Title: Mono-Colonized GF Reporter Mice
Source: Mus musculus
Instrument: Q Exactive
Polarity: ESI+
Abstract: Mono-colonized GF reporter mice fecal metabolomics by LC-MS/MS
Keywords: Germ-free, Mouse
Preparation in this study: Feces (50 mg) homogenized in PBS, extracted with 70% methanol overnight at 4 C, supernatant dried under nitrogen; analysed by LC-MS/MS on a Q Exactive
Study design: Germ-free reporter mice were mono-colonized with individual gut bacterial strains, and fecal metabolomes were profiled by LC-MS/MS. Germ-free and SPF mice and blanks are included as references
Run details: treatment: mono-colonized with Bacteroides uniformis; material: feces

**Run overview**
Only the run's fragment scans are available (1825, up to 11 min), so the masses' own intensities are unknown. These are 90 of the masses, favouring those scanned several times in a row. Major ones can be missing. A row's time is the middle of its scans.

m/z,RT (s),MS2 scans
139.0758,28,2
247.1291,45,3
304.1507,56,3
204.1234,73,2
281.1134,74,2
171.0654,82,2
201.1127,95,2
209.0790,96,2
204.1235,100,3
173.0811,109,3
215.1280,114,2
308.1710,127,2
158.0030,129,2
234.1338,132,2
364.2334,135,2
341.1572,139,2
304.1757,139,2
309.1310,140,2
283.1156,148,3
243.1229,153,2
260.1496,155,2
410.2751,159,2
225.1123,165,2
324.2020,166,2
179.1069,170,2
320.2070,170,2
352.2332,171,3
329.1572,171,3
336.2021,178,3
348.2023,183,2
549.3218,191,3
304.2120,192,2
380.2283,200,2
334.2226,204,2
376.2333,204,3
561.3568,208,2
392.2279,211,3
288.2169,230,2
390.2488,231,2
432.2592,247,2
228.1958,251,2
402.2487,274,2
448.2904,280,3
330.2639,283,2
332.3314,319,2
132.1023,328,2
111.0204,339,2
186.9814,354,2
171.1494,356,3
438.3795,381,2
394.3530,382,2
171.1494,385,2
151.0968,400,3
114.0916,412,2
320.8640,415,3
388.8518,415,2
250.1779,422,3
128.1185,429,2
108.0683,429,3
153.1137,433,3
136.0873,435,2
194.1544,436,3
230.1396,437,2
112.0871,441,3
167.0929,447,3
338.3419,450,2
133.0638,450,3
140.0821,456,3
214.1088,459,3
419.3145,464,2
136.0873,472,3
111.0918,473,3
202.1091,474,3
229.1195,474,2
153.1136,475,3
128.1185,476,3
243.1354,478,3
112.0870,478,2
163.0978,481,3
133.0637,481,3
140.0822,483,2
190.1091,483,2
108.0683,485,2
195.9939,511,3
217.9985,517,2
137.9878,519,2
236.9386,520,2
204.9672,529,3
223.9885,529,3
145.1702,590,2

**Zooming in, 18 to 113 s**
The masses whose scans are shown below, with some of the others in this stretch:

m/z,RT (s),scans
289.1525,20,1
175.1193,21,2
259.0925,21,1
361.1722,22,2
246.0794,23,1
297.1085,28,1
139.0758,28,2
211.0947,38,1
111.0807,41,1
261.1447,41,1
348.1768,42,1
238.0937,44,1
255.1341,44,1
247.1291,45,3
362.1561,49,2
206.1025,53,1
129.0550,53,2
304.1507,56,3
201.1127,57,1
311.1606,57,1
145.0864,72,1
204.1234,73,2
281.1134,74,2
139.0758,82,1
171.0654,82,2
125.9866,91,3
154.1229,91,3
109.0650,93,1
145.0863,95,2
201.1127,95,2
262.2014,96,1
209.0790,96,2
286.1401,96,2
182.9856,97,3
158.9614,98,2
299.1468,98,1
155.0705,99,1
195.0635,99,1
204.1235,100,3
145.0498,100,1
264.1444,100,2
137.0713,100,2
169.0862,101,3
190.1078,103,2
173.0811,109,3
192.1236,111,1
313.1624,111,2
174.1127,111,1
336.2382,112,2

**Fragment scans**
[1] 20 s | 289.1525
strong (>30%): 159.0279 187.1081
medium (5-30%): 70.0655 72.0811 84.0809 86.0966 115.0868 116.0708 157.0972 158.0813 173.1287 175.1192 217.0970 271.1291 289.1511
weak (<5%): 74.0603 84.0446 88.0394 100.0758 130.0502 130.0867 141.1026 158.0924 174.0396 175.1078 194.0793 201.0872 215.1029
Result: Ion formula probably C11H21N4O5+. Another ion of the same compound would help confirm this. Estimated probability 0.52.
Peaks:
  70.0655: C4H8N+
  72.0811: C4H10N+
  84.0809: C5H10N+
  86.0966: C5H12N+
  115.0868: C5H11N2O+
  116.0708: C5H10NO2+
  130.0867: C6H12NO2+
  157.0972: C7H13N2O2+
  158.0813: C7H12NO3+
  158.0924: C6H12N3O2+
  159.0279: C4H5N3O4+•
  173.1287: C8H17N2O2+
  175.1192: C6H15N4O2+
  187.1081: C8H15N2O3+
  215.1029: C9H15N2O4+ (loss of C2H6N2O)
  289.1511: precursor

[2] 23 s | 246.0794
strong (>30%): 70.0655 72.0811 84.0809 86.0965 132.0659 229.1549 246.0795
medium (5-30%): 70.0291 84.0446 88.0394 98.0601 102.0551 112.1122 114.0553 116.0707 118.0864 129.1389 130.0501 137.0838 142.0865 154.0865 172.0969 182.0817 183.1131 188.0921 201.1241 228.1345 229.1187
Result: Candidate ion formulas, none certain: C10H16NO4S+ 0.52. Top candidate: [M+H]+ of C10H15NO4S. Under C10H16NO4S+: fragment formulas: 188.0921 C8H14NO4+, 182.0817 C9H12NO3+, 172.0969 C8H14NO3+, 154.0865 C8H12NO2+, 142.0865 C7H12NO2+, 132.0659 C5H10NO3+, 130.0501 C5H8NO3+, 118.0864 C5H12NO2+, 116.0707 C5H10NO2+, 114.0553 C5H8NO2+, 112.1122 C7H14N+, 102.0551 C4H8NO2+, 98.0601 C5H8NO+, 88.0394 C3H6NO2+, 86.0965 C5H12N+, 84.0809 C5H10N+, 84.0446 C4H6NO+, 72.0811 C4H10N+, 70.0655 C4H8N+, 70.0291 C3H4NO+. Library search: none.

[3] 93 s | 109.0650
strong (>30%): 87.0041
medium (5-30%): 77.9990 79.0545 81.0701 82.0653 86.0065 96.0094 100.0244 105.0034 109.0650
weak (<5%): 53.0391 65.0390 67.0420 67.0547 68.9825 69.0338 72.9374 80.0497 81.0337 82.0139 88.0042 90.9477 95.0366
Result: Composition C7H9O+; not identified further. Another ion of the same compound would help confirm this. Some main peaks are unassigned, so the spectrum may be mixed.

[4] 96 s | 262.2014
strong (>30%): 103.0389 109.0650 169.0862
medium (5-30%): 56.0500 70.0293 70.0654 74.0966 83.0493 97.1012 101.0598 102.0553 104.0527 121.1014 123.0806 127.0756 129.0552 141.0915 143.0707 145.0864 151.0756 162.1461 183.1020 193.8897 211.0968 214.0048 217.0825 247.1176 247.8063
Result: Ion formula probably C13H28NO4+. This spectrum alone may not be enough to confirm it. Estimated probability 0.66.
Peaks:
  83.0493: C5H7O+
  97.1012: C7H13+
  101.0598: C5H9O2+
  103.0389: C4H7O3+
  109.0650: C7H9O+
  127.0756: C7H11O2+
  129.0552: C6H9O3+
  141.0915: C8H13O2+
  143.0707: C7H11O3+
  145.0864: C7H13O3+

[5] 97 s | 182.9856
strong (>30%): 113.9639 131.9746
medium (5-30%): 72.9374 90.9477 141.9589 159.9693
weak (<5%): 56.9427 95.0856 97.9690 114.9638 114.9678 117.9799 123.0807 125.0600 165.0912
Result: Reads as inorganic or metal-containing ion. Estimated probability 0.80.

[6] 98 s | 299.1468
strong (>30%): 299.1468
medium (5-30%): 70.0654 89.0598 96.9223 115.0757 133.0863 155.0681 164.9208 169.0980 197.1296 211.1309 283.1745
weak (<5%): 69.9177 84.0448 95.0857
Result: Low-mass fragments fit 133.0863 C6H13O3+, 115.0757 C6H11O2+, 95.0857 C7H11+, 89.0598 C4H9O2+, 84.0448 C4H6NO+, 70.0654 C4H8N+. Commonly read as 133.0863 (polyethylene glycol unit), 89.0598 (polyethylene glycol unit), 84.0448 (glutamate or glutamine fragment), though other structures fit. No confident formula. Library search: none.

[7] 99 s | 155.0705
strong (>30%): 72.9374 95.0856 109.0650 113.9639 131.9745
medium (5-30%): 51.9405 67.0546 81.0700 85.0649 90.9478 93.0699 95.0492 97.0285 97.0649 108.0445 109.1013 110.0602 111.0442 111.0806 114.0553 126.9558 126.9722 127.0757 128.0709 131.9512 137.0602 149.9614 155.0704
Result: Composition C8H11O3+; not identified further. May be an in-source fragment.

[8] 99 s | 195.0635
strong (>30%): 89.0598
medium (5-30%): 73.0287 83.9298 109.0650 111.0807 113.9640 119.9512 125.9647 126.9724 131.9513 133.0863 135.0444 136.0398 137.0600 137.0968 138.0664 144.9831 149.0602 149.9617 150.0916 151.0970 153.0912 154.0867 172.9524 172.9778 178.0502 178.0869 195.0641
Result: Composition C8H12NaO4+; not identified further. Another ion of the same compound would help confirm this.

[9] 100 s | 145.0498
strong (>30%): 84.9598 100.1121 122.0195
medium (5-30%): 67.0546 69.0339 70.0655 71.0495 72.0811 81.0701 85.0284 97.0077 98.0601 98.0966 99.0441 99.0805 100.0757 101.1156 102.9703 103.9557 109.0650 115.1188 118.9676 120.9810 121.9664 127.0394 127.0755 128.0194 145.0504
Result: Composition C6H9O4+; not identified further. Some main peaks are unassigned, so the spectrum may be mixed.

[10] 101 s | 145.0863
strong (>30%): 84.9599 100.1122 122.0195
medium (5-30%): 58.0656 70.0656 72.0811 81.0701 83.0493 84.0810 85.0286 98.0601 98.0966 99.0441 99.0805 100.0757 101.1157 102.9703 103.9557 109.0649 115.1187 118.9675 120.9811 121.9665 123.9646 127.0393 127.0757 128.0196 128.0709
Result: Ion C7H13O3+, likely [M+H]+ of C7H12O3; structure open. Some main peaks are unassigned, so the spectrum may be mixed.

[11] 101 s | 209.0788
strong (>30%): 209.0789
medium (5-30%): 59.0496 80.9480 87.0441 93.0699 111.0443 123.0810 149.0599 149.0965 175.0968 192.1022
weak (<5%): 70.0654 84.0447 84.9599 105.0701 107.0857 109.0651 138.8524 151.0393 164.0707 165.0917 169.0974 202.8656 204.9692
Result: Low-mass fragments fit 111.0443 C6H7O2+, 109.0651 C7H9O+, 107.0857 C8H11+, 93.0699 C7H9+, 87.0441 C4H7O2+, 84.0447 C4H6NO+, 70.0654 C4H8N+, 59.0496 C3H7O+. Commonly read as 84.0447 (glutamate or glutamine fragment), 70.0654 (proline immonium), though other structures fit. No confident formula. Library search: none.

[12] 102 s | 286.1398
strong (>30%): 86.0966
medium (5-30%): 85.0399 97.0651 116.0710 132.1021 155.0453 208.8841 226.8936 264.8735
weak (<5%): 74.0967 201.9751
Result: Ion C12H20N3O5+, likely [M+H]+ of C12H19N3O5; structure open. Estimated probability 0.74.
Peaks:
  85.0399: C3H5N2O+
  86.0966: C5H12N+
  97.0651: C6H9O+
  116.0710: C5H10NO2+
  132.1021: C6H14NO2+
  155.0453: C6H7N2O3+
Possible structures for C12H19N3O5 [M+H]+ (probability):
  CC(C)CC(NC(=O)CCC1NC(=O)NC1=O)C(=O)O (0.35)
  CCC(C)C(NC(=O)CCC1NC(=O)NC1=O)C(=O)O (in silico) (0.03)
  other (0.62)

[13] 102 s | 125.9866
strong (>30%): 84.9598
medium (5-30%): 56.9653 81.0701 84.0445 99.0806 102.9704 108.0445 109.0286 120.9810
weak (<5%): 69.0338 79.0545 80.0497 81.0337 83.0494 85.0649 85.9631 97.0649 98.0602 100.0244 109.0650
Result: Reads as calcium adduct ion (CaC3H4NO2+). Estimated probability 0.65.

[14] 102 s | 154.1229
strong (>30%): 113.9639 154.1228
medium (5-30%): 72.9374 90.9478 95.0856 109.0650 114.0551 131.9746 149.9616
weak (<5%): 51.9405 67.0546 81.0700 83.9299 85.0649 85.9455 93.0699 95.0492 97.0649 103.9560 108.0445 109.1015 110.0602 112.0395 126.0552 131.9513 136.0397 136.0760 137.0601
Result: Composition C9H16NO+; not identified further. A better scan would help confirm this.

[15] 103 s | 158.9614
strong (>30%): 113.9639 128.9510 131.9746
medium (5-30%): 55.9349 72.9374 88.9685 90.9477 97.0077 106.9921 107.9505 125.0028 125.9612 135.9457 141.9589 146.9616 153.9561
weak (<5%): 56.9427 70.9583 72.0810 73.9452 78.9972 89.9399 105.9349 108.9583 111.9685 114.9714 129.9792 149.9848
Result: Reads as salt cluster ion. Estimated probability 0.80.

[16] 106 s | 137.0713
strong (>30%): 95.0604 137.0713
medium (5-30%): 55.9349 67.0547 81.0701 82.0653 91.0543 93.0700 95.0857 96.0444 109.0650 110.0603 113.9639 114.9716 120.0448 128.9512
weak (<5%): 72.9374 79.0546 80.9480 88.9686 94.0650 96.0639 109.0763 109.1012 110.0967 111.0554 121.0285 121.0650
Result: Ion formula probably C7H9N2O+. A better scan would help confirm this. Estimated probability 0.89.
Peaks:
  67.0547: C5H7+ (loss of C2H2N2O)
  79.0546: C6H7+ (loss of CH2N2O)
  81.0701: C6H9+ (loss of CN2O)
  82.0653: C5H8N+ (loss of C2HNO)
  94.0650: C6H8N+ (loss of HNCO)
  95.0604: C5H7N2+ (loss of C2H2O)
  96.0444: C5H6NO+ (loss of C2H3N)
  109.0763: C6H9N2+ (loss of CO)
  110.0603: C6H8NO+ (loss of HCN)
  111.0554: C5H7N2O+ (loss of C2H2)
  120.0448: C7H6NO+ (loss of NH3)
  137.0713: precursor

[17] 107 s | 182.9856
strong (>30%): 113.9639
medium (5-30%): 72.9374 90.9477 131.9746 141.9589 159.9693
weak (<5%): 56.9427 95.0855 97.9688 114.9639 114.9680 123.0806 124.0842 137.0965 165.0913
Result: Reads as inorganic or metal-containing ion. Estimated probability 0.80.

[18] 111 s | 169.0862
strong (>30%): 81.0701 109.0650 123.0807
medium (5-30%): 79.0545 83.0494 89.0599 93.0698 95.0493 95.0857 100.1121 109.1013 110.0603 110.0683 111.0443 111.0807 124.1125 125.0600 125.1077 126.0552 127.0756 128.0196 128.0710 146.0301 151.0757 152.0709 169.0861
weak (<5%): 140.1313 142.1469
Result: Ion C9H13O3+, likely [M+H]+ of C9H12O3; structure open. Estimated probability 0.81.
Peaks:
  79.0545: C6H7+ (loss of C3H6O3)
  81.0701: C6H9+ (loss of C3H4O3)
  83.0494: C5H7O+ (loss of C4H6O2)
  89.0599: C4H9O2+ (loss of C5H4O)
  93.0698: C7H9+ (loss of C2H4O3)
  95.0493: C6H7O+ (loss of C3H6O2)
  95.0857: C7H11+ (loss of C2H2O3)
  109.0650: C7H9O+ (loss of C2H4O2)
  111.0443: C6H7O2+ (loss of C3H6O)
  111.0807: C7H11O+ (loss of C2H2O2)
  125.0600: C7H9O2+ (loss of C2H4O)
  127.0756: C7H11O2+ (loss of C2H2O)
  151.0757: C9H11O2+ (loss of H2O)
  169.0861: precursor
Possible structures for C9H12O3 [M+H]+ (probability):
  3-methyl-2-(3-oxobutyl)-2H-furan-5-one, CC(=O)CCC1OC(=O)C=C1C (0.09)
  3,5-dimethyl-5-(2-oxopropyl)furan-2-one, CC(=O)CC1(C)C=C(C)C(=O)O1 (0.05)
  CC(=O)CCC1=C(C)COC1=O (in silico) (0.04)
  other (0.82)

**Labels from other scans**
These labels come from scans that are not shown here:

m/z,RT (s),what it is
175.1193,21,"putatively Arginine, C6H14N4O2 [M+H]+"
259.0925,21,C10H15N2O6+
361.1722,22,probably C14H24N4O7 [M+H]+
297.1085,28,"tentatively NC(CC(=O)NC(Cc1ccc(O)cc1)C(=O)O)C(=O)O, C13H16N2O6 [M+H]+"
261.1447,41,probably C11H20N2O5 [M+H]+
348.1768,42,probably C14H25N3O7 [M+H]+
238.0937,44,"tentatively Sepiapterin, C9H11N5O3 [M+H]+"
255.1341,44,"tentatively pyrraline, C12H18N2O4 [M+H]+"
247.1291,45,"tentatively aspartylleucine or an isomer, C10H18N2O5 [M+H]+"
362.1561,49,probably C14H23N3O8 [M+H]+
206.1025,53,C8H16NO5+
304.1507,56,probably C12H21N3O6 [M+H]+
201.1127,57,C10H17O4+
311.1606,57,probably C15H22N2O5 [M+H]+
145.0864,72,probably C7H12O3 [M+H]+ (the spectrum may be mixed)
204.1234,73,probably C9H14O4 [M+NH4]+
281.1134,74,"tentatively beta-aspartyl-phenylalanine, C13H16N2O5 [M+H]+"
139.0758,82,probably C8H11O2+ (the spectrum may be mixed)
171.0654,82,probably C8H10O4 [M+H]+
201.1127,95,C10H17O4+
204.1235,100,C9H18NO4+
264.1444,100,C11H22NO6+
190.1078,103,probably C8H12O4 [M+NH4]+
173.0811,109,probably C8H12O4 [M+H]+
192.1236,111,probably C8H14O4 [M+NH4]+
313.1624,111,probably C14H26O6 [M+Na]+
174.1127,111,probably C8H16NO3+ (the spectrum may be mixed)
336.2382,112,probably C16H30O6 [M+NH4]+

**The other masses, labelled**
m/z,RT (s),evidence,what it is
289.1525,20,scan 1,tentatively C11H21N4O5+
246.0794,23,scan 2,unknown
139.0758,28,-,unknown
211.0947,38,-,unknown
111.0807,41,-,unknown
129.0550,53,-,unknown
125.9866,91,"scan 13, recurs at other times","probably a calcium adduct ion (perhaps background, or a peak's tail)"
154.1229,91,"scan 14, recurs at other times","probably C9H16NO+ (perhaps background, or a peak's tail)"
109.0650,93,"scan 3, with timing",probably [M+H-2H2O]+ of the molecule that gives 145.0863 (C7H12O3)
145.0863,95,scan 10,probably C7H12O3 [M+H]+ (the spectrum may be mixed)
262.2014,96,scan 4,tentatively C13H28NO4+
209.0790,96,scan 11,unknown
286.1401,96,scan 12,probably C12H19N3O5 [M+H]+
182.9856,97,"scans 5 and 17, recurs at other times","probably an inorganic or metal-containing ion (perhaps background, or a peak's tail)"
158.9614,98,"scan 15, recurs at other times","probably a salt cluster ion (perhaps background, or a peak's tail)"
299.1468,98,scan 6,unknown
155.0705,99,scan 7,probably C8H11O3+
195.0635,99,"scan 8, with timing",probably [M+Na]+ of the molecule that gives 190.1078 (C8H12O4)
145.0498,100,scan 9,probably C6H9O4+ (the spectrum may be mixed)
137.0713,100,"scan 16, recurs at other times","tentatively C7H9N2O+ (perhaps background, or a peak's tail)"
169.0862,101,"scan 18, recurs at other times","probably C9H12O3 [M+H]+ (perhaps background, or a peak's tail)"

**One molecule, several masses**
- At 95 s, 2 masses probably come from one molecule, C7H12O3: 145.0863 [M+H]+ and 109.0650 [M+H-2H2O]+.
- At 103 s, 2 masses probably come from one molecule, C8H12O4: 190.1078 [M+NH4]+ and 195.0635 [M+Na]+.